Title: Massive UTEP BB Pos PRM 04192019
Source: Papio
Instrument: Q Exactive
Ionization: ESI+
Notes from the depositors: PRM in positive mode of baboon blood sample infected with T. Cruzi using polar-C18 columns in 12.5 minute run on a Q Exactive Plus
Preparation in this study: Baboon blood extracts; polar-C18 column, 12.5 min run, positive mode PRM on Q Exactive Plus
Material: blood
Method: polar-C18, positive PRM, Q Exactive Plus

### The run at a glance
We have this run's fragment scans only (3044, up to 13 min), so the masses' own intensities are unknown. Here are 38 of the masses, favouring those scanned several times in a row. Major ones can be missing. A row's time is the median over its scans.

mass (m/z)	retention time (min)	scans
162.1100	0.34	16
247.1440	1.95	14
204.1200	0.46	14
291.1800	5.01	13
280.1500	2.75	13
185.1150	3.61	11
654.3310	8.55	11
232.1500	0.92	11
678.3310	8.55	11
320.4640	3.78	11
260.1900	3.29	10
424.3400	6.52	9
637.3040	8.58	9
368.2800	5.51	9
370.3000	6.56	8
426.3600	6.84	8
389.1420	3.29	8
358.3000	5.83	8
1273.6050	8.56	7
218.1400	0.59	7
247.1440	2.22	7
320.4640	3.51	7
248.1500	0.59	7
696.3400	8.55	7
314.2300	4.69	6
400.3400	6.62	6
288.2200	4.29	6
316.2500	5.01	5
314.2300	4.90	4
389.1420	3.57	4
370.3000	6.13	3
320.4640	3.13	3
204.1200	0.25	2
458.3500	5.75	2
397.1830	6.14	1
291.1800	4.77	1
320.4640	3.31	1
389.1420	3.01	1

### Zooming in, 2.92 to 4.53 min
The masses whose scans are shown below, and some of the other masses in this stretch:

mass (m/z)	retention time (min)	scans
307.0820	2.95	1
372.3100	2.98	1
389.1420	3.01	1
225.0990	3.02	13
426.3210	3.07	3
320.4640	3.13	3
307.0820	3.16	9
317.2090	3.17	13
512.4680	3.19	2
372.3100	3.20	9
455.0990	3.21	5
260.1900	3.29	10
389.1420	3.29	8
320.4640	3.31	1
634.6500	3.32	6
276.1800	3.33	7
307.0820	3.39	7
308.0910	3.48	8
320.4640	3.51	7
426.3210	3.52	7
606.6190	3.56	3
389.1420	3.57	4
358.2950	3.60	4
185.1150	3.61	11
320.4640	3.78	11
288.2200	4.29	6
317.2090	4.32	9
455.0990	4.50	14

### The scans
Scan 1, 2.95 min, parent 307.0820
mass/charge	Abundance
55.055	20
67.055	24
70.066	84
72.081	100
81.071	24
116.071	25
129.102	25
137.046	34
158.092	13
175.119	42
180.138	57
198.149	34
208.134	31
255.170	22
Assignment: Ion formula probably C16H11N4O3+. This spectrum alone may not be enough to confirm it.

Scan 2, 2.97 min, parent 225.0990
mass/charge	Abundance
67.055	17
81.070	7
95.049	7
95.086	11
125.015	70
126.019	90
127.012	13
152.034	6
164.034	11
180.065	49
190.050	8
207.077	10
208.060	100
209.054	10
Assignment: Small ions: 95.086 C7H11+, 81.070 C6H9+, 67.055 C5H7+.

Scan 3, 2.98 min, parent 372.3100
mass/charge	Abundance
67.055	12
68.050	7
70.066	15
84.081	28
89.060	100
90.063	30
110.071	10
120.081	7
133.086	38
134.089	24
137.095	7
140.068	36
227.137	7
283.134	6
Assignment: Ion formula probably C21H42NO4+. This scan alone may not settle the call. Estimated probability 0.69.
Peak formulas, by exact mass: 67.055 C5H7+; 68.050 C4H6N+; 70.066 C4H8N+; 84.081 C5H10N+; 120.081 C8H10N+; 137.095 C9H13O+

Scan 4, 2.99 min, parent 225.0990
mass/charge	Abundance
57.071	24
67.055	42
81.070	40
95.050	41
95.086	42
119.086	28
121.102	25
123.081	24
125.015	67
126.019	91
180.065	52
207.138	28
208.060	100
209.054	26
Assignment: Small ions: 121.102 C9H13+, 119.086 C9H11+, 95.086 C7H11+, 81.070 C6H9+, 67.055 C5H7+, 57.071 C4H9+.

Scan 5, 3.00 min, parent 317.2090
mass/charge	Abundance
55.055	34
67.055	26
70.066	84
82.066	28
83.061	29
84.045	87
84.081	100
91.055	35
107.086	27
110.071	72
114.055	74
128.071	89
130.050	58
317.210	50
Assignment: Ion formula probably C15H29N2O5+. This scan alone may not settle the call. Estimated probability 0.70.
Peak formulas, by exact mass: 55.055 C4H7+; 67.055 C5H7+; 70.066 C4H8N+; 82.066 C5H8N+; 83.061 C4H7N2+; 84.045 C4H6NO+; 84.081 C5H10N+; 91.055 C7H7+; 107.086 C8H11+; 114.055 C5H8NO2+; 128.071 C6H10NO2+ (loss of C9H19NO3); 130.050 C5H8NO3+ (loss of C10H21NO2); 317.210 precursor
Ranked candidates for C15H28N2O5 [M+H]+: 9-[[(5S)-5-amino-5-carboxypentyl]amino]-9-oxononanoic acid, NC(CCCCNC(=O)CCCCCCCC(=O)O)C(=O)O: 0.22; 9-[[(1S)-5-amino-1-carboxypentyl]amino]-9-oxononanoic acid, NCCCCC(NC(=O)CCCCCCCC(=O)O)C(=O)O (in silico): 0.05; not listed: 0.73

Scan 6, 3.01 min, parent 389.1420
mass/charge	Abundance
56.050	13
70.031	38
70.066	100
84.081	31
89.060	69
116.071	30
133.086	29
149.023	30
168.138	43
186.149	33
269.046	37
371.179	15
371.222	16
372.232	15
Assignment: Small ions: 116.071 C5H10NO2+, 89.060 C4H9O2+, 84.081 C5H10N+, 70.066 C4H8N+, 56.050 C3H6N+. Possible markers: 89.060 (polyethylene glycol unit), 84.081 (lysine or pipecolate immonium), 70.066 (proline immonium).

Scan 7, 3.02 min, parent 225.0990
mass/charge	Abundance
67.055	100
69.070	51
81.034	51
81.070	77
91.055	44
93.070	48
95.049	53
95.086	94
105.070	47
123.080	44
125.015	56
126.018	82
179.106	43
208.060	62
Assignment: Small ions: 105.070 C8H9+, 95.086 C7H11+, 93.070 C7H9+, 91.055 C7H7+, 81.070 C6H9+, 69.070 C5H9+, 67.055 C5H7+. Possible markers: 91.055 (benzyl or tropylium). Tentative formulas, best first: C9H13N4O3+ 0.28.

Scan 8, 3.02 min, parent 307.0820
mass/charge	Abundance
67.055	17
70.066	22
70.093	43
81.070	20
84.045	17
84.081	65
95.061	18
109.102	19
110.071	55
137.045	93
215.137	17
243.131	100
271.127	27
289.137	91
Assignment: Ion formula probably C16H11N4O3+. This spectrum alone may not be enough to confirm it.

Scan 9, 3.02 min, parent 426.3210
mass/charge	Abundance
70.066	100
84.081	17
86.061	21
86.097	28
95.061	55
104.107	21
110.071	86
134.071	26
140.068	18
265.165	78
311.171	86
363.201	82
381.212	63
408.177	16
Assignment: Small ions: 104.107 C5H14NO+, 95.061 C5H7N2+, 86.097 C5H12N+, 86.061 C4H8NO+, 84.081 C5H10N+, 70.066 C4H8N+. Possible markers: 104.107 (choline), 86.097 (leucine or isoleucine immonium), 84.081 (lysine or pipecolate immonium).

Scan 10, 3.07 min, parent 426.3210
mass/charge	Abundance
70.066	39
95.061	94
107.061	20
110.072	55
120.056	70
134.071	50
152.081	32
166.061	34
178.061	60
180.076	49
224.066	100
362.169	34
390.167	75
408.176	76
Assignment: Small ions: 95.061 C5H7N2+, 70.066 C4H8N+. Possible markers: 70.066 (proline immonium).

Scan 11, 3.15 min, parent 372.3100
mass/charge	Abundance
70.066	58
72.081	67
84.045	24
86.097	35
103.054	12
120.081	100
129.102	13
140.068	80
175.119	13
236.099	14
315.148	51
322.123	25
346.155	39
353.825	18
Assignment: Ion formula probably C21H42NO4+. This scan alone may not settle the call. Estimated probability 0.72.
Peak formulas, by exact mass: 70.066 C4H8N+; 72.081 C4H10N+; 84.045 C4H6NO+; 86.097 C5H12N+; 103.054 C8H7+; 120.081 C8H10N+

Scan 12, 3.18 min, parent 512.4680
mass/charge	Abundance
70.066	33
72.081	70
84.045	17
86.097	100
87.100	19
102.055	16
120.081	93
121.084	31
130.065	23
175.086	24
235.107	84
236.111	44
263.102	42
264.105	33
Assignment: Small ions: 120.081 C8H10N+, 102.055 C4H8NO2+, 86.097 C5H12N+, 84.045 C4H6NO+, 72.081 C4H10N+, 70.066 C4H8N+. Possible markers: 120.081 (phenylalanine immonium), 86.097 (leucine or isoleucine immonium), 84.045 (glutamate or glutamine fragment).

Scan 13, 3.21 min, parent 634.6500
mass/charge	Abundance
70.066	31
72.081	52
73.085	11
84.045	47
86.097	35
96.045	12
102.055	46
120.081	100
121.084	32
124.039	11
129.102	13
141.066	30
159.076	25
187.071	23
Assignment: Small ions: 102.055 C4H8NO2+, 86.097 C5H12N+, 84.045 C4H6NO+, 72.081 C4H10N+, 70.066 C4H8N+. Possible markers: 86.097 (leucine or isoleucine immonium), 84.045 (glutamate or glutamine fragment), 70.066 (proline immonium). Tentative formulas, best first: C42H84NO2+ 0.43.

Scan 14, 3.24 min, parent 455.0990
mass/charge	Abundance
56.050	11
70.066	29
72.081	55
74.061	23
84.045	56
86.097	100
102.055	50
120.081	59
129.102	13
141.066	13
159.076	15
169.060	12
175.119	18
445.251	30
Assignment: Small ions: 102.055 C4H8NO2+, 86.097 C5H12N+, 84.045 C4H6NO+, 74.061 C3H8NO+, 72.081 C4H10N+, 70.066 C4H8N+, 56.050 C3H6N+. Possible markers: 86.097 (leucine or isoleucine immonium), 84.045 (glutamate or glutamine fragment), 70.066 (proline immonium).

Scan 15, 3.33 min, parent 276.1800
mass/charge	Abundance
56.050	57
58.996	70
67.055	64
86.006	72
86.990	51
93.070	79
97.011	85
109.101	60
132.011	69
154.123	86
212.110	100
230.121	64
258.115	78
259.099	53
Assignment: Ion formula C13H26NO5+; adduct and structure open. This scan alone may not settle the call.

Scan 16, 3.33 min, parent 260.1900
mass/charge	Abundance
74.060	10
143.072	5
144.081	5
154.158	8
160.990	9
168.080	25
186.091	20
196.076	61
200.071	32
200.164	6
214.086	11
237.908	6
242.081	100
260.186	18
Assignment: Small ions: 154.158 C10H20N+.

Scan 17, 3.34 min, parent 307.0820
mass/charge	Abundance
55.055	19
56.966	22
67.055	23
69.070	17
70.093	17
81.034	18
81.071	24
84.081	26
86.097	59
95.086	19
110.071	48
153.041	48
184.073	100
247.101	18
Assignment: Small ions: 95.086 C7H11+, 86.097 C5H12N+, 84.081 C5H10N+, 81.071 C6H9+, 69.070 C5H9+, 67.055 C5H7+, 55.055 C4H7+. Possible markers: 84.081 (lysine or pipecolate immonium).

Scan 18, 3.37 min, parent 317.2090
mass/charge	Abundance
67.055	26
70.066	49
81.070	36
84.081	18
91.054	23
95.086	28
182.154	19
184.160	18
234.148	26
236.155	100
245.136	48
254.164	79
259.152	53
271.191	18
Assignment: Ion formula probably C15H29N2O5+. Another ion of the same compound would help confirm this. Estimated probability 0.51.
Peak formulas, by exact mass: 67.055 C5H7+; 70.066 C4H8N+; 81.070 C6H9+; 84.081 C5H10N+; 91.054 C7H7+; 95.086 C7H11+; 182.154 C11H20NO+ (loss of C4H9NO4); 234.148 C14H20NO2+

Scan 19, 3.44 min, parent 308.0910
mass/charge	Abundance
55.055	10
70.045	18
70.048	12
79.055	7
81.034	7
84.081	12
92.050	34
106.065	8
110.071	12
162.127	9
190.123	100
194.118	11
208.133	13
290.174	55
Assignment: Ion formula probably C17H11N5Na+. This scan alone may not settle the call.

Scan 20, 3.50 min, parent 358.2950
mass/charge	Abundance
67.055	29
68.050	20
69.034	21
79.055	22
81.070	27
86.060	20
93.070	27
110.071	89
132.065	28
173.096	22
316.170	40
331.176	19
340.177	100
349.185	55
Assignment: Ion formula probably C20H40NO4+. This scan alone may not settle the call.

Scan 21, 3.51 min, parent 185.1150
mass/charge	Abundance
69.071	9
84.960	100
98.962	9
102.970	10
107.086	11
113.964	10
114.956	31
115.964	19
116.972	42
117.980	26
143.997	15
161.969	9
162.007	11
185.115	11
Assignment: Reads as inorganic or metal-containing ion. This scan alone may not settle the call. Estimated probability 0.78.

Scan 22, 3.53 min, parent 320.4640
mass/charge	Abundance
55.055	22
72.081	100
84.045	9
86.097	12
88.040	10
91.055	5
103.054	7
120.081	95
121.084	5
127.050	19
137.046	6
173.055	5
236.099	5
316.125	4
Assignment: Small ions: 103.054 C8H7+, 91.055 C7H7+, 88.040 C3H6NO2+, 86.097 C5H12N+, 84.045 C4H6NO+, 72.081 C4H10N+, 55.055 C4H7+.

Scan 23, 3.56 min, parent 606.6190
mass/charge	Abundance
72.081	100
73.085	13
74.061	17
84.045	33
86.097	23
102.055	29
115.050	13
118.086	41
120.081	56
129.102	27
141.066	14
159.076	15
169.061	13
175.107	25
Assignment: Tentative formulas, best first: C40H80NO2+ 0.52. Under C40H80NO2+: assigned product ions: 120.081 C8H10N+, 118.086 C5H12NO2+, 102.055 C4H8NO2+, 86.097 C5H12N+, 84.045 C4H6NO+, 74.061 C3H8NO+, 72.081 C4H10N+.

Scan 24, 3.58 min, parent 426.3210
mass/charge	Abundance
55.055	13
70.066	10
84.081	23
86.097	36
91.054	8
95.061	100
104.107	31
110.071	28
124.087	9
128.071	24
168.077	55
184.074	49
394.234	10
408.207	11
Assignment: Small ions: 104.107 C5H14NO+, 95.061 C5H7N2+, 91.054 C7H7+, 86.097 C5H12N+, 84.081 C5H10N+, 70.066 C4H8N+, 55.055 C4H7+. Possible markers: 104.107 (choline), 84.081 (lysine or pipecolate immonium).

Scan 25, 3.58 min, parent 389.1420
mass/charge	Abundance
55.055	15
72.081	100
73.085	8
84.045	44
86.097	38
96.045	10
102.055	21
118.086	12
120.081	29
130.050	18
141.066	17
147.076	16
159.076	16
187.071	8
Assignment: Small ions: 120.081 C8H10N+, 118.086 C5H12NO2+, 102.055 C4H8NO2+, 86.097 C5H12N+, 84.045 C4H6NO+, 72.081 C4H10N+, 55.055 C4H7+. Possible markers: 120.081 (phenylalanine immonium), 86.097 (leucine or isoleucine immonium), 84.045 (glutamate or glutamine fragment).

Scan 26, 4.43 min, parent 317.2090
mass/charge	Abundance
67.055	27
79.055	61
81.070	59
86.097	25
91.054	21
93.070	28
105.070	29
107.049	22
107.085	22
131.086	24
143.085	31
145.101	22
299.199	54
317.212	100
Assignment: Neutral losses: H2O to 299.199. Small ions: 131.086 C10H11+, 93.070 C7H9+, 91.054 C7H7+, 86.097 C5H12N+, 81.070 C6H9+, 79.055 C6H7+, 67.055 C5H7+. Possible markers: 91.054 (benzyl or tropylium), 86.097 (leucine or isoleucine immonium). Tentative formulas, best first: C15H29N2O5+ 0.16.

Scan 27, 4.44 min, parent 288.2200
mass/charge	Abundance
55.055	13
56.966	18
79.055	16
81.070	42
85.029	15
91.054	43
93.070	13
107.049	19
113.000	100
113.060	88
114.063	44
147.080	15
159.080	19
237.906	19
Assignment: Small ions: 85.029 C4H5O2+, 81.070 C6H9+, 79.055 C6H7+, 55.055 C4H7+.

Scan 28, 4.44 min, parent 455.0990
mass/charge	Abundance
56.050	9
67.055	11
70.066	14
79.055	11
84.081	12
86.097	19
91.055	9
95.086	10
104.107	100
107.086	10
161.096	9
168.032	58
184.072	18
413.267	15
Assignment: Small ions: 107.086 C8H11+, 104.107 C5H14NO+, 95.086 C7H11+, 91.055 C7H7+, 86.097 C5H12N+, 84.081 C5H10N+, 79.055 C6H7+, 70.066 C4H8N+, 67.055 C5H7+, 56.050 C3H6N+. Possible markers: 104.107 (choline).

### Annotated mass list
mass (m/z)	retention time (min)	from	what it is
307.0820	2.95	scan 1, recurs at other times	tentatively C16H11N4O3+ (perhaps background, or a peak's tail)
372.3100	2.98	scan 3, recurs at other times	tentatively C21H42NO4+ (perhaps background, or a peak's tail)
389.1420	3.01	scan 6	unassigned
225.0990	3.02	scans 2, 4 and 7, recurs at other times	unassigned (perhaps background, or a peak's tail)
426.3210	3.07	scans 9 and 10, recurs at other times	unassigned (perhaps background, or a peak's tail)
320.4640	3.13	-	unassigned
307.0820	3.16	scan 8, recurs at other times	tentatively C16H11N4O3+ (perhaps background, or a peak's tail)
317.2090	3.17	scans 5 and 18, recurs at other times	tentatively C15H29N2O5+ (perhaps background, or a peak's tail)
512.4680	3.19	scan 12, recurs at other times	unassigned (perhaps background, or a peak's tail)
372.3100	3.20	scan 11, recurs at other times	tentatively C21H42NO4+ (perhaps background, or a peak's tail)
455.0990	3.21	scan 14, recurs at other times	unassigned (perhaps background, or a peak's tail)
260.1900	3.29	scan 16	unassigned
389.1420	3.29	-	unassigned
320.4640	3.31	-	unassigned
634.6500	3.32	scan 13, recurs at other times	unassigned (perhaps background, or a peak's tail)
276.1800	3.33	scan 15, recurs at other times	probably C13H26NO5+ (perhaps background, or a peak's tail)
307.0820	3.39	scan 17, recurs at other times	unassigned (perhaps background, or a peak's tail)
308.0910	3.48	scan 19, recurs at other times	tentatively C17H11N5Na+ (perhaps background, or a peak's tail)
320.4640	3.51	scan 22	unassigned
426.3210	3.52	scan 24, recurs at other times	unassigned (perhaps background, or a peak's tail)
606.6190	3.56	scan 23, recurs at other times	unassigned (perhaps background, or a peak's tail)
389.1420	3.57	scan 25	unassigned
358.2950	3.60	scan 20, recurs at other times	tentatively C20H40NO4+ (perhaps background, or a peak's tail)
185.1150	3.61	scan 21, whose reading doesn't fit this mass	unassigned
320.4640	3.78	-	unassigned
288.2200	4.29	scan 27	unassigned
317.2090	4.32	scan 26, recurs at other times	unassigned (perhaps background, or a peak's tail)
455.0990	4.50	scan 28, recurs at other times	unassigned (perhaps background, or a peak's tail)